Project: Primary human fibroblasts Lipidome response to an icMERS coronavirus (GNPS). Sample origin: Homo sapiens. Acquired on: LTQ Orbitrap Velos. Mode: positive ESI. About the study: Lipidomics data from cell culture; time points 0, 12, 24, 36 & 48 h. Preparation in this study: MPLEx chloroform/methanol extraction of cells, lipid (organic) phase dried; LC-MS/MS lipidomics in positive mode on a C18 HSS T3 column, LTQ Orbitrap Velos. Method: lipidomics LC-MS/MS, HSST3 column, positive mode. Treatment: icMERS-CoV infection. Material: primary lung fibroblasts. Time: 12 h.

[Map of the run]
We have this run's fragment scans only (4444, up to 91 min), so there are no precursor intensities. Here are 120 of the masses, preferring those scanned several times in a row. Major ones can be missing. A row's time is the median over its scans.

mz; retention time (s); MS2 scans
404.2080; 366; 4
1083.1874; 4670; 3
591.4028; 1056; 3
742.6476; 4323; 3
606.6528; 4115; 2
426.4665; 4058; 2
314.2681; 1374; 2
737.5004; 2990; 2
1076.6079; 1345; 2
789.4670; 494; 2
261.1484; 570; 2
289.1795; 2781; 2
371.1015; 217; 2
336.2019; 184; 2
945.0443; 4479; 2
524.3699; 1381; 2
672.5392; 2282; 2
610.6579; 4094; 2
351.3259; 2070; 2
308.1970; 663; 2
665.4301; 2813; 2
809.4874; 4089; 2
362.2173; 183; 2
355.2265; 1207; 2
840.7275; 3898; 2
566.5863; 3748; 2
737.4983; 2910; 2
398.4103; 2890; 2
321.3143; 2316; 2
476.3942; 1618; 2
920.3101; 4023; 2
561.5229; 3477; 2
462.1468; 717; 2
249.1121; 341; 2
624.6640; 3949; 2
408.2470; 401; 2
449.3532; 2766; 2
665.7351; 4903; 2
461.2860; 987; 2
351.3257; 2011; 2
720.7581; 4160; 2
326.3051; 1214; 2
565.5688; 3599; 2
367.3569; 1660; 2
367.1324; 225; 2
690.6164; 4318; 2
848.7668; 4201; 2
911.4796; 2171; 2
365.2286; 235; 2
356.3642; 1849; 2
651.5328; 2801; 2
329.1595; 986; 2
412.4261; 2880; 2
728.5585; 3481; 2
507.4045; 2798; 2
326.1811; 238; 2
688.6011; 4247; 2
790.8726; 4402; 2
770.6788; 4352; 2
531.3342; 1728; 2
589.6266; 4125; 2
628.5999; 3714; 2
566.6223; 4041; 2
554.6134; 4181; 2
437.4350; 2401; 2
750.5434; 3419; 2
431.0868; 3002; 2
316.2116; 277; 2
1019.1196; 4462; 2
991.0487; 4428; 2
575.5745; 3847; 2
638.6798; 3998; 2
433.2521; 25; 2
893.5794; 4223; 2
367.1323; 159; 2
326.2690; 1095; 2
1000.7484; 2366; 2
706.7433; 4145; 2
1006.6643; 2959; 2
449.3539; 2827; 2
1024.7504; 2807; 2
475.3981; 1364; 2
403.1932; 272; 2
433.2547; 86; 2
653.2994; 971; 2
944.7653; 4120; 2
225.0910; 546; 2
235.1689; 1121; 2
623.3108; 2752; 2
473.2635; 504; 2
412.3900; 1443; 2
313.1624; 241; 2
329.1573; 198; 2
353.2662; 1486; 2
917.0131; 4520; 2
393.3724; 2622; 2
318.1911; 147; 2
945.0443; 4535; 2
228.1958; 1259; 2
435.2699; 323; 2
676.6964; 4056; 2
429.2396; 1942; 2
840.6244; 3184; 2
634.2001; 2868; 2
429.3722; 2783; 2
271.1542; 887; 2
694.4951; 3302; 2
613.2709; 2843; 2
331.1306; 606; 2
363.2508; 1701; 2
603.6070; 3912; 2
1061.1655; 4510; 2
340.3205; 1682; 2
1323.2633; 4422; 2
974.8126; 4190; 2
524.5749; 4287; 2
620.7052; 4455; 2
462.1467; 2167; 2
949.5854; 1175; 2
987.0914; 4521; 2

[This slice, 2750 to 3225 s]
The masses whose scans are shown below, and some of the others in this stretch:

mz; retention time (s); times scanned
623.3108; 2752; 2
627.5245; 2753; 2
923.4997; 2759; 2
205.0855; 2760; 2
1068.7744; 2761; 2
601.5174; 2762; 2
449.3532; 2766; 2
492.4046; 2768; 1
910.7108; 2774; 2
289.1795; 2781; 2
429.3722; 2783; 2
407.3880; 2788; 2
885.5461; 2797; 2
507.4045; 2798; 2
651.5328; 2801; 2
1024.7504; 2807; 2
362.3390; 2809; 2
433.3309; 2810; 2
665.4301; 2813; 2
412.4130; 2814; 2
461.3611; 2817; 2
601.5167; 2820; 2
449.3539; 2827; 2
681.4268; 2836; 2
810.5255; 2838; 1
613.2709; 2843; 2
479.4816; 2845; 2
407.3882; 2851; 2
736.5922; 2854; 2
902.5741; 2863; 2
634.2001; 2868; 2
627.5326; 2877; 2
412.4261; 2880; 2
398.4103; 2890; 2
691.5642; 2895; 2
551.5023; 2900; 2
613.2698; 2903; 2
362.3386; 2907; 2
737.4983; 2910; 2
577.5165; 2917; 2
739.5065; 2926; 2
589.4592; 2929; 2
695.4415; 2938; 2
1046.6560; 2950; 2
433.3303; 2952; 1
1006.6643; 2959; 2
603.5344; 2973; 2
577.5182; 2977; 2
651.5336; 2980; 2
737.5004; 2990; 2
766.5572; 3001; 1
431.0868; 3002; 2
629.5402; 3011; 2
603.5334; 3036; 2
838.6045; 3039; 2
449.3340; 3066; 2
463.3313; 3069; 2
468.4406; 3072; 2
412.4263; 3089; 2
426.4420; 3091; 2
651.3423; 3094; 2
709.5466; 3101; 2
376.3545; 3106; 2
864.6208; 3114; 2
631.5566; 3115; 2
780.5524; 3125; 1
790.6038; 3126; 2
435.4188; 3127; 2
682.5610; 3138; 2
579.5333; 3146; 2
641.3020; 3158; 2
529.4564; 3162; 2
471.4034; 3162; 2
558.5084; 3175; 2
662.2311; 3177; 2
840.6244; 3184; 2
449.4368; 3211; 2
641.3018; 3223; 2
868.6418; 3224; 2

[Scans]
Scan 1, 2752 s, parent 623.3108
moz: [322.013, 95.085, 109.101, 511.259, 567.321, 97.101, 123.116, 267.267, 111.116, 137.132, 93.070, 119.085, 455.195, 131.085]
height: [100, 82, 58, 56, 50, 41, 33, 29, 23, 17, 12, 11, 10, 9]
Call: Small ions: 123.116 C9H15+, 111.116 C8H15+, 109.101 C8H13+, 97.101 C7H13+, 95.085 C7H11+. No formula scored well. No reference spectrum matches.

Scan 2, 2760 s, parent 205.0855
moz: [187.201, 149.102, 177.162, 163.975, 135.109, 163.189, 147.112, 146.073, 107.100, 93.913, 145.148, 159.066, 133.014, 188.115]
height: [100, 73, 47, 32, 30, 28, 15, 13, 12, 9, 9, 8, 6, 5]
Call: The ion is C12H13O3+. This scan alone may not settle the call. Some main peaks are unassigned, so the spectrum may be mixed.

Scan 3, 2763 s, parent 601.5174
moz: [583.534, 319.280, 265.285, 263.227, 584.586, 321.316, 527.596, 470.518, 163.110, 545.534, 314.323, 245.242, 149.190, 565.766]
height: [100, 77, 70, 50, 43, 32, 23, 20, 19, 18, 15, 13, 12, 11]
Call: Best ion formula, uncertain: C39H69O4+. This scan alone may not settle the call.

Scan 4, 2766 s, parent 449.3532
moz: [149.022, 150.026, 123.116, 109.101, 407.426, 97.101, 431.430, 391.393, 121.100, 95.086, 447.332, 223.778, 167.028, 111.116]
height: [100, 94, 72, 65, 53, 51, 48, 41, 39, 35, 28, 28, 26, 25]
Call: Small ions: 123.116 C9H15+, 121.100 C9H13+, 109.101 C8H13+, 97.101 C7H13+, 95.086 C7H11+. No formula scored well. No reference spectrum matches.

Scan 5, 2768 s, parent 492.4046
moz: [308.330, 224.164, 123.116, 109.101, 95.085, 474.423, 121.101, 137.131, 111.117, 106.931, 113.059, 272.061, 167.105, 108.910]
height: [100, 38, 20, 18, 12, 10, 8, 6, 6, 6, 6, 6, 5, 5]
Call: Best ion formula, uncertain: C30H54NO4+. This spectrum alone may not be enough to confirm it. (p = 0.58)

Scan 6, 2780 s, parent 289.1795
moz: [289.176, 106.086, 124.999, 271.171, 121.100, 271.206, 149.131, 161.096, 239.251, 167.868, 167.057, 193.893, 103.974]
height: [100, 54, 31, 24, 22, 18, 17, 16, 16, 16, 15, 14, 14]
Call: Best ion formula, uncertain: C18H25O3+.

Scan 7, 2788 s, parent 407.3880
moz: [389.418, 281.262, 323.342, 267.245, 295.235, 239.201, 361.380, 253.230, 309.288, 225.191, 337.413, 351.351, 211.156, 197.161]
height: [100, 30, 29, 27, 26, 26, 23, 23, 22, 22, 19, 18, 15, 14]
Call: Mass differences fit CH2O2 to 361.380. The ion is C27H51O2+. This scan alone may not settle the call. Some main peaks are unassigned, so the spectrum may be mixed.

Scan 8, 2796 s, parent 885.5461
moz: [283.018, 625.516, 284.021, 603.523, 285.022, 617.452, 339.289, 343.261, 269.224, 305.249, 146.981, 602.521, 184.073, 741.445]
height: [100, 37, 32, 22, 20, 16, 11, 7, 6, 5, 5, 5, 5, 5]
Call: Best ion formula, uncertain: C47H82O13P+.

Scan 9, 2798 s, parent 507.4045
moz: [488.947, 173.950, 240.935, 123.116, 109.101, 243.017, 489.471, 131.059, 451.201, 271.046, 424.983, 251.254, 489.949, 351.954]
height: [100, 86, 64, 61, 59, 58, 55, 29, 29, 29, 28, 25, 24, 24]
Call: Small ions: 123.116 C9H15+, 109.101 C8H13+. No formula scored well. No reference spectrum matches.

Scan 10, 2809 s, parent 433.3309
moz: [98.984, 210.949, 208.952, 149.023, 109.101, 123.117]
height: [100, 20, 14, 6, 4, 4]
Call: Best ion formula, uncertain: C27H45O4+. This scan alone may not settle the call. Some main peaks are unassigned, so the spectrum may be mixed.

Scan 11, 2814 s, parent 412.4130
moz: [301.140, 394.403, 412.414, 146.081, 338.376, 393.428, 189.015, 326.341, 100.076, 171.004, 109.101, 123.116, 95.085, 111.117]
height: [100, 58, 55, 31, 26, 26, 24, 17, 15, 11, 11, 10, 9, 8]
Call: Mass differences fit H2O to 394.403. Best ion formula, uncertain: C26H54NO2+. This scan alone may not settle the call.

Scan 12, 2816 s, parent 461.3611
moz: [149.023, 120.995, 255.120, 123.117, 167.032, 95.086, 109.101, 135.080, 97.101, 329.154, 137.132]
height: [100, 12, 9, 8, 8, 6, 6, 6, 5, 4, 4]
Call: Likely formula C29H48O4 ([M+H]+, ion C29H49O4+). (p = 0.73).
Ranked candidates for C29H48O4 [M+H]+:
  1-O-decyl 2-O-undecyl benzene-1,2-dicarboxylate, CCCCCCCCCCCOC(=O)c1ccccc1C(=O)OCCCCCCCCCC, p=11%
  2-henicosoxycarbonylbenzoic acid, CCCCCCCCCCCCCCCCCCCCCOC(=O)c1ccccc1C(=O)O, p=3%
  none of these, p=86%

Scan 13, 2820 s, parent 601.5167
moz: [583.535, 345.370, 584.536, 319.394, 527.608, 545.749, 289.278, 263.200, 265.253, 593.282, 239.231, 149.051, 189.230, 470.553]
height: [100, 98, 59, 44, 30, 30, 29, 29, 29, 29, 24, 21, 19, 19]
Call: The ion is C39H69O4+. This scan alone may not settle the call.

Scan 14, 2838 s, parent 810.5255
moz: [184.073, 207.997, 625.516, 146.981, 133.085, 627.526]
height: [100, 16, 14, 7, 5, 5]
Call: Likely formula C44H76NO10P ([M+H]+, ion C44H77NO10P+). This scan alone may not settle the call. (p = 0.73)

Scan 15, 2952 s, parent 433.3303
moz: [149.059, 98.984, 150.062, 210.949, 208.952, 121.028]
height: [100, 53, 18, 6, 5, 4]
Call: Best ion formula, uncertain: C27H45O4+. This scan alone may not settle the call. (p = 0.67)

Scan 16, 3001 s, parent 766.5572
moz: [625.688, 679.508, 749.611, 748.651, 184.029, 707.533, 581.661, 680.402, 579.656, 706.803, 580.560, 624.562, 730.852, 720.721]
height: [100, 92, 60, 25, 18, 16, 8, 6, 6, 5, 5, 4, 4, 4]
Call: Best ion formula, uncertain: C40H81NO10P+. Some main peaks are unassigned, so the spectrum may be mixed.

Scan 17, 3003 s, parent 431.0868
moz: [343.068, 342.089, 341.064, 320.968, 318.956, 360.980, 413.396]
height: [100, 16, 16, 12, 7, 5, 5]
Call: Formula candidates: C15H19N4O9S+ 0.16. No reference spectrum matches.

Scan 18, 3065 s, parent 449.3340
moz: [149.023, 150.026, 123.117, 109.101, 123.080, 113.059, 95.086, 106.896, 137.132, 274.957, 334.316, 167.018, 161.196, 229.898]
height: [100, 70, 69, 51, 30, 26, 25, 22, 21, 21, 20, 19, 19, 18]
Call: Small ions: 137.132 C10H17+, 123.117 C9H15+, 109.101 C8H13+, 95.086 C7H11+. No formula scored well. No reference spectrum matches.

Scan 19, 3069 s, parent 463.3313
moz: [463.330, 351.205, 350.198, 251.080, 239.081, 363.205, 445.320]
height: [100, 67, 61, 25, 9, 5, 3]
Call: [M+H]+ of C30H42N2O2; a weak lead is 1,4-bis(octylamino)anthracene-9,10-dione, CCCCCCCCNc1ccc(NCCCCCCCC)c2c1C(=O)c1ccccc1C2=O or something close to it. (p = 0.52). Likely class: Anthracenes.
Ranked candidates for C30H42N2O2 [M+H]+:
  1,4-bis(octylamino)anthracene-9,10-dione, CCCCCCCCNc1ccc(NCCCCCCCC)c2c1C(=O)c1ccccc1C2=O, p=20%
  1,4-bis(2-ethylhexylamino)anthracene-9,10-dione, CCCCC(CC)CNc1ccc(NCC(CC)CCCC)c2c1C(=O)c1ccccc1C2=O, p=20%
  none of these, p=60%

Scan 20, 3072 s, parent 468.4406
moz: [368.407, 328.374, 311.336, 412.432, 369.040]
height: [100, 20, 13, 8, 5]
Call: The ion is C29H58NO3+. This scan alone may not settle the call.

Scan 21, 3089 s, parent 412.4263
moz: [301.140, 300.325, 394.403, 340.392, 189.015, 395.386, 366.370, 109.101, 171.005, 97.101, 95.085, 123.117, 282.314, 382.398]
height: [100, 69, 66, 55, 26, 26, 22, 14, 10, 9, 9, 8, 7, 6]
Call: Small ions: 123.117 C9H15+, 109.101 C8H13+, 97.101 C7H13+, 95.085 C7H11+. No formula scored well. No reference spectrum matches.

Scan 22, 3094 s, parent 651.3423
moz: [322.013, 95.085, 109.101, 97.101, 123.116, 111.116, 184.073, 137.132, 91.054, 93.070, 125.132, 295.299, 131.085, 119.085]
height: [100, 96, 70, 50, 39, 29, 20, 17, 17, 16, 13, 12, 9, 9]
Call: Small ions: 123.116 C9H15+, 111.116 C8H15+, 109.101 C8H13+, 97.101 C7H13+, 95.085 C7H11+. No formula scored well. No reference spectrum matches.

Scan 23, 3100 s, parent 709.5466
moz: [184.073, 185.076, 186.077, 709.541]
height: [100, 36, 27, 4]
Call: A weak lead: PC 29:0, C37H74NO8P, [M+NH4]+. This scan alone may not settle the call. (p = 0.62)

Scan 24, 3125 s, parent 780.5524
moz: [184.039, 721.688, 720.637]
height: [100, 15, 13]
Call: Likely formula C44H78NO8P ([M+H]+, ion C44H79NO8P+). (p = 0.77) Likely class: Glycerophospholipids.

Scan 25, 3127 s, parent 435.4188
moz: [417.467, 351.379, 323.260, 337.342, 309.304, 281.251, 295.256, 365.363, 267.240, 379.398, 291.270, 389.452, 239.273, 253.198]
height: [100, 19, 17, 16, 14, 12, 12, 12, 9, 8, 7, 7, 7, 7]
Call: The ion is C29H55O2+. This scan alone may not settle the call. Some main peaks are unassigned, so the spectrum may be mixed.

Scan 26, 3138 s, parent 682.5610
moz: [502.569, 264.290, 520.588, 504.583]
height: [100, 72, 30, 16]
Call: The ion is C40H76NO7+. This scan alone may not settle the call. Some main peaks are unassigned, so the spectrum may be mixed.

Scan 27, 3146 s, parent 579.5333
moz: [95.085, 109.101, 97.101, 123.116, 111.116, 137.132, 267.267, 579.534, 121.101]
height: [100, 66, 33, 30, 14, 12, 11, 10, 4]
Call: Best ion formula, uncertain: C37H71O4+.

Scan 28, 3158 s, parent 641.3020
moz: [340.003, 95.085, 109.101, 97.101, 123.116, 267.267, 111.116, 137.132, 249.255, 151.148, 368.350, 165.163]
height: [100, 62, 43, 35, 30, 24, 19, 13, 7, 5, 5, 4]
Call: Small ions: 123.116 C9H15+, 111.116 C8H15+, 109.101 C8H13+, 97.101 C7H13+, 95.085 C7H11+. No formula scored well. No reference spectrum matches.

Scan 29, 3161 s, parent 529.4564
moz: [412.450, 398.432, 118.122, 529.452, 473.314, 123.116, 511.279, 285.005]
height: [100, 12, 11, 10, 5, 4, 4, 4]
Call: Small ions: 118.122 C6H16NO+. Formula candidates: C30H61N2O5+ 0.24. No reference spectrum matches.

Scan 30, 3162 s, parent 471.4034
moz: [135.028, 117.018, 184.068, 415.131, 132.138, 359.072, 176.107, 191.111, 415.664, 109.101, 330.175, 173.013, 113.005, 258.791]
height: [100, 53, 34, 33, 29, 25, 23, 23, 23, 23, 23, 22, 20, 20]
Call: The ion is C28H55O5+. This scan alone may not settle the call.

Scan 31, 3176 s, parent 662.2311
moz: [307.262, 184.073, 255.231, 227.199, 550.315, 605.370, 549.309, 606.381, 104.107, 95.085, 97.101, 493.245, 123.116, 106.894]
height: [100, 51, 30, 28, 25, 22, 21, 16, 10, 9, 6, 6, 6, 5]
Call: Small ions: 123.116 C9H15+, 104.107 C5H14NO+, 97.101 C7H13+, 95.085 C7H11+. No formula scored well. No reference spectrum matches.

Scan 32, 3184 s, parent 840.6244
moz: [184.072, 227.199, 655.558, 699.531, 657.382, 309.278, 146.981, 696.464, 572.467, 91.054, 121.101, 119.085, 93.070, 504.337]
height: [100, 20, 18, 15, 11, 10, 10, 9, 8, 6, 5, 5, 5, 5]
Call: Small ions: 121.101 C9H13+, 119.085 C9H11+, 91.054 C7H7+. No formula scored well. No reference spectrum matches.

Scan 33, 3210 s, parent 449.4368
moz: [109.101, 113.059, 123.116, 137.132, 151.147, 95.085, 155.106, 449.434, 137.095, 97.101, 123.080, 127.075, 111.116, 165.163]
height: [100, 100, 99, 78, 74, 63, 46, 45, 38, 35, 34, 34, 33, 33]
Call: Small ions: 151.147 C11H19+, 137.132 C10H17+, 123.116 C9H15+, 109.101 C8H13+, 95.085 C7H11+. Formula candidates: C30H57O2+ 0.88. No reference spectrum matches.

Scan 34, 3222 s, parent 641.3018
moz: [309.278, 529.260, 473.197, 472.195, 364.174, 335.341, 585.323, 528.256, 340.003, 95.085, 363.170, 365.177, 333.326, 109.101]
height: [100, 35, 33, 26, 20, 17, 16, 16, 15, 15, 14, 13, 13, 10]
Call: Small ions: 109.101 C8H13+, 95.085 C7H11+. No formula scored well. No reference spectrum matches.

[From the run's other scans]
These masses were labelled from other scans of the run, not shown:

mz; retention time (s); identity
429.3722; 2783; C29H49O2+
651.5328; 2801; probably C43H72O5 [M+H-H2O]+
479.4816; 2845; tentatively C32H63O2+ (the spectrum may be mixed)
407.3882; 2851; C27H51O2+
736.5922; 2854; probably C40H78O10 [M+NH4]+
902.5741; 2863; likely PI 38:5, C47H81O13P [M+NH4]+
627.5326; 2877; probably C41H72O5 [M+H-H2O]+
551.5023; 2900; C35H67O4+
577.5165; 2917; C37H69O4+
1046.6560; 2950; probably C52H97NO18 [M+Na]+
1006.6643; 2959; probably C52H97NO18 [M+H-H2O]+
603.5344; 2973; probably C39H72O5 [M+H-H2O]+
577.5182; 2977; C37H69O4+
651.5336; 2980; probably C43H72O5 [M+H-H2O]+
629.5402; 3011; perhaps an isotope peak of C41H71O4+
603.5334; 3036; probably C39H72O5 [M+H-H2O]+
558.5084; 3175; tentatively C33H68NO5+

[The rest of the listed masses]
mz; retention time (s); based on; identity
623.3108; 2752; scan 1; unlabelled
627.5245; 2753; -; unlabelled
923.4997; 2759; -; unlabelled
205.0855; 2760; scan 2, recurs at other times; probably C12H13O3+ (the spectrum may be mixed) (perhaps background, or a peak's tail)
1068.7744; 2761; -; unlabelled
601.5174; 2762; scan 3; tentatively C39H69O4+
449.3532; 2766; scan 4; unlabelled
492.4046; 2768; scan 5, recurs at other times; tentatively C30H54NO4+ (perhaps background, or a peak's tail)
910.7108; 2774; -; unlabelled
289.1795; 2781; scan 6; tentatively C18H25O3+
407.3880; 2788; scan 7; probably C27H51O2+ (the spectrum may be mixed)
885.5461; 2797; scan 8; tentatively C47H82O13P+
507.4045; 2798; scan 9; unlabelled
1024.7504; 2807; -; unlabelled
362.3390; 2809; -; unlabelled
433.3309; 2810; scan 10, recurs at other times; tentatively C27H45O4+ (the spectrum may be mixed) (perhaps background, or a peak's tail)
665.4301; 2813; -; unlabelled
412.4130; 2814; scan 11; tentatively C26H54NO2+
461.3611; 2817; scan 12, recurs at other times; probably C29H48O4 [M+H]+ (perhaps background, or a peak's tail)
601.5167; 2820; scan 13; probably C39H69O4+
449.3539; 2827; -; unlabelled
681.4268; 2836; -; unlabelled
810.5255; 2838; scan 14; probably C44H76NO10P [M+H]+
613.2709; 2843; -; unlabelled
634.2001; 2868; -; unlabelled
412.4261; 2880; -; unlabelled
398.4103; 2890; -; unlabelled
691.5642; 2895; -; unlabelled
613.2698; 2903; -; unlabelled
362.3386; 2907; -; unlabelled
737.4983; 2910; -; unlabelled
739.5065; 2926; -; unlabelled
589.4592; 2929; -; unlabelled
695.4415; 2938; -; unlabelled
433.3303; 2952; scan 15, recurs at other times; tentatively C27H45O4+ (perhaps background, or a peak's tail)
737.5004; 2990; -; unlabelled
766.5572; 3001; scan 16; tentatively C40H81NO10P+ (the spectrum may be mixed)
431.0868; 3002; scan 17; unlabelled
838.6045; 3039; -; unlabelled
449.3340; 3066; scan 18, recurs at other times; unlabelled (perhaps background, or a peak's tail)
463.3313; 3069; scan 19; tentatively 1,4-bis(octylamino)anthracene-9,10-dione or an isomer, C30H42N2O2 [M+H]+, usually a lab contaminant
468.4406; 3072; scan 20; probably C29H58NO3+
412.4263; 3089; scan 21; unlabelled
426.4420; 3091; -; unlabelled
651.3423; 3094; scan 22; unlabelled
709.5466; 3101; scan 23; tentatively PC 29:0, C37H74NO8P [M+NH4]+
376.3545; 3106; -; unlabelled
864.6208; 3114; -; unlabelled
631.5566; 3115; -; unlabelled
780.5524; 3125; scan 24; probably C44H78NO8P [M+H]+
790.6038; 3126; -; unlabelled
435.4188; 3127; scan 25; probably C29H55O2+ (the spectrum may be mixed)
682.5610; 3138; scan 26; probably C40H76NO7+ (the spectrum may be mixed)
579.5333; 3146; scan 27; tentatively C37H71O4+
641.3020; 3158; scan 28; unlabelled
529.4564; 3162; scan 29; unlabelled
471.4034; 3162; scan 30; probably C28H55O5+
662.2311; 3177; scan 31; unlabelled
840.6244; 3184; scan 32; unlabelled
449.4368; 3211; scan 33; unlabelled
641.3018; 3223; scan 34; unlabelled
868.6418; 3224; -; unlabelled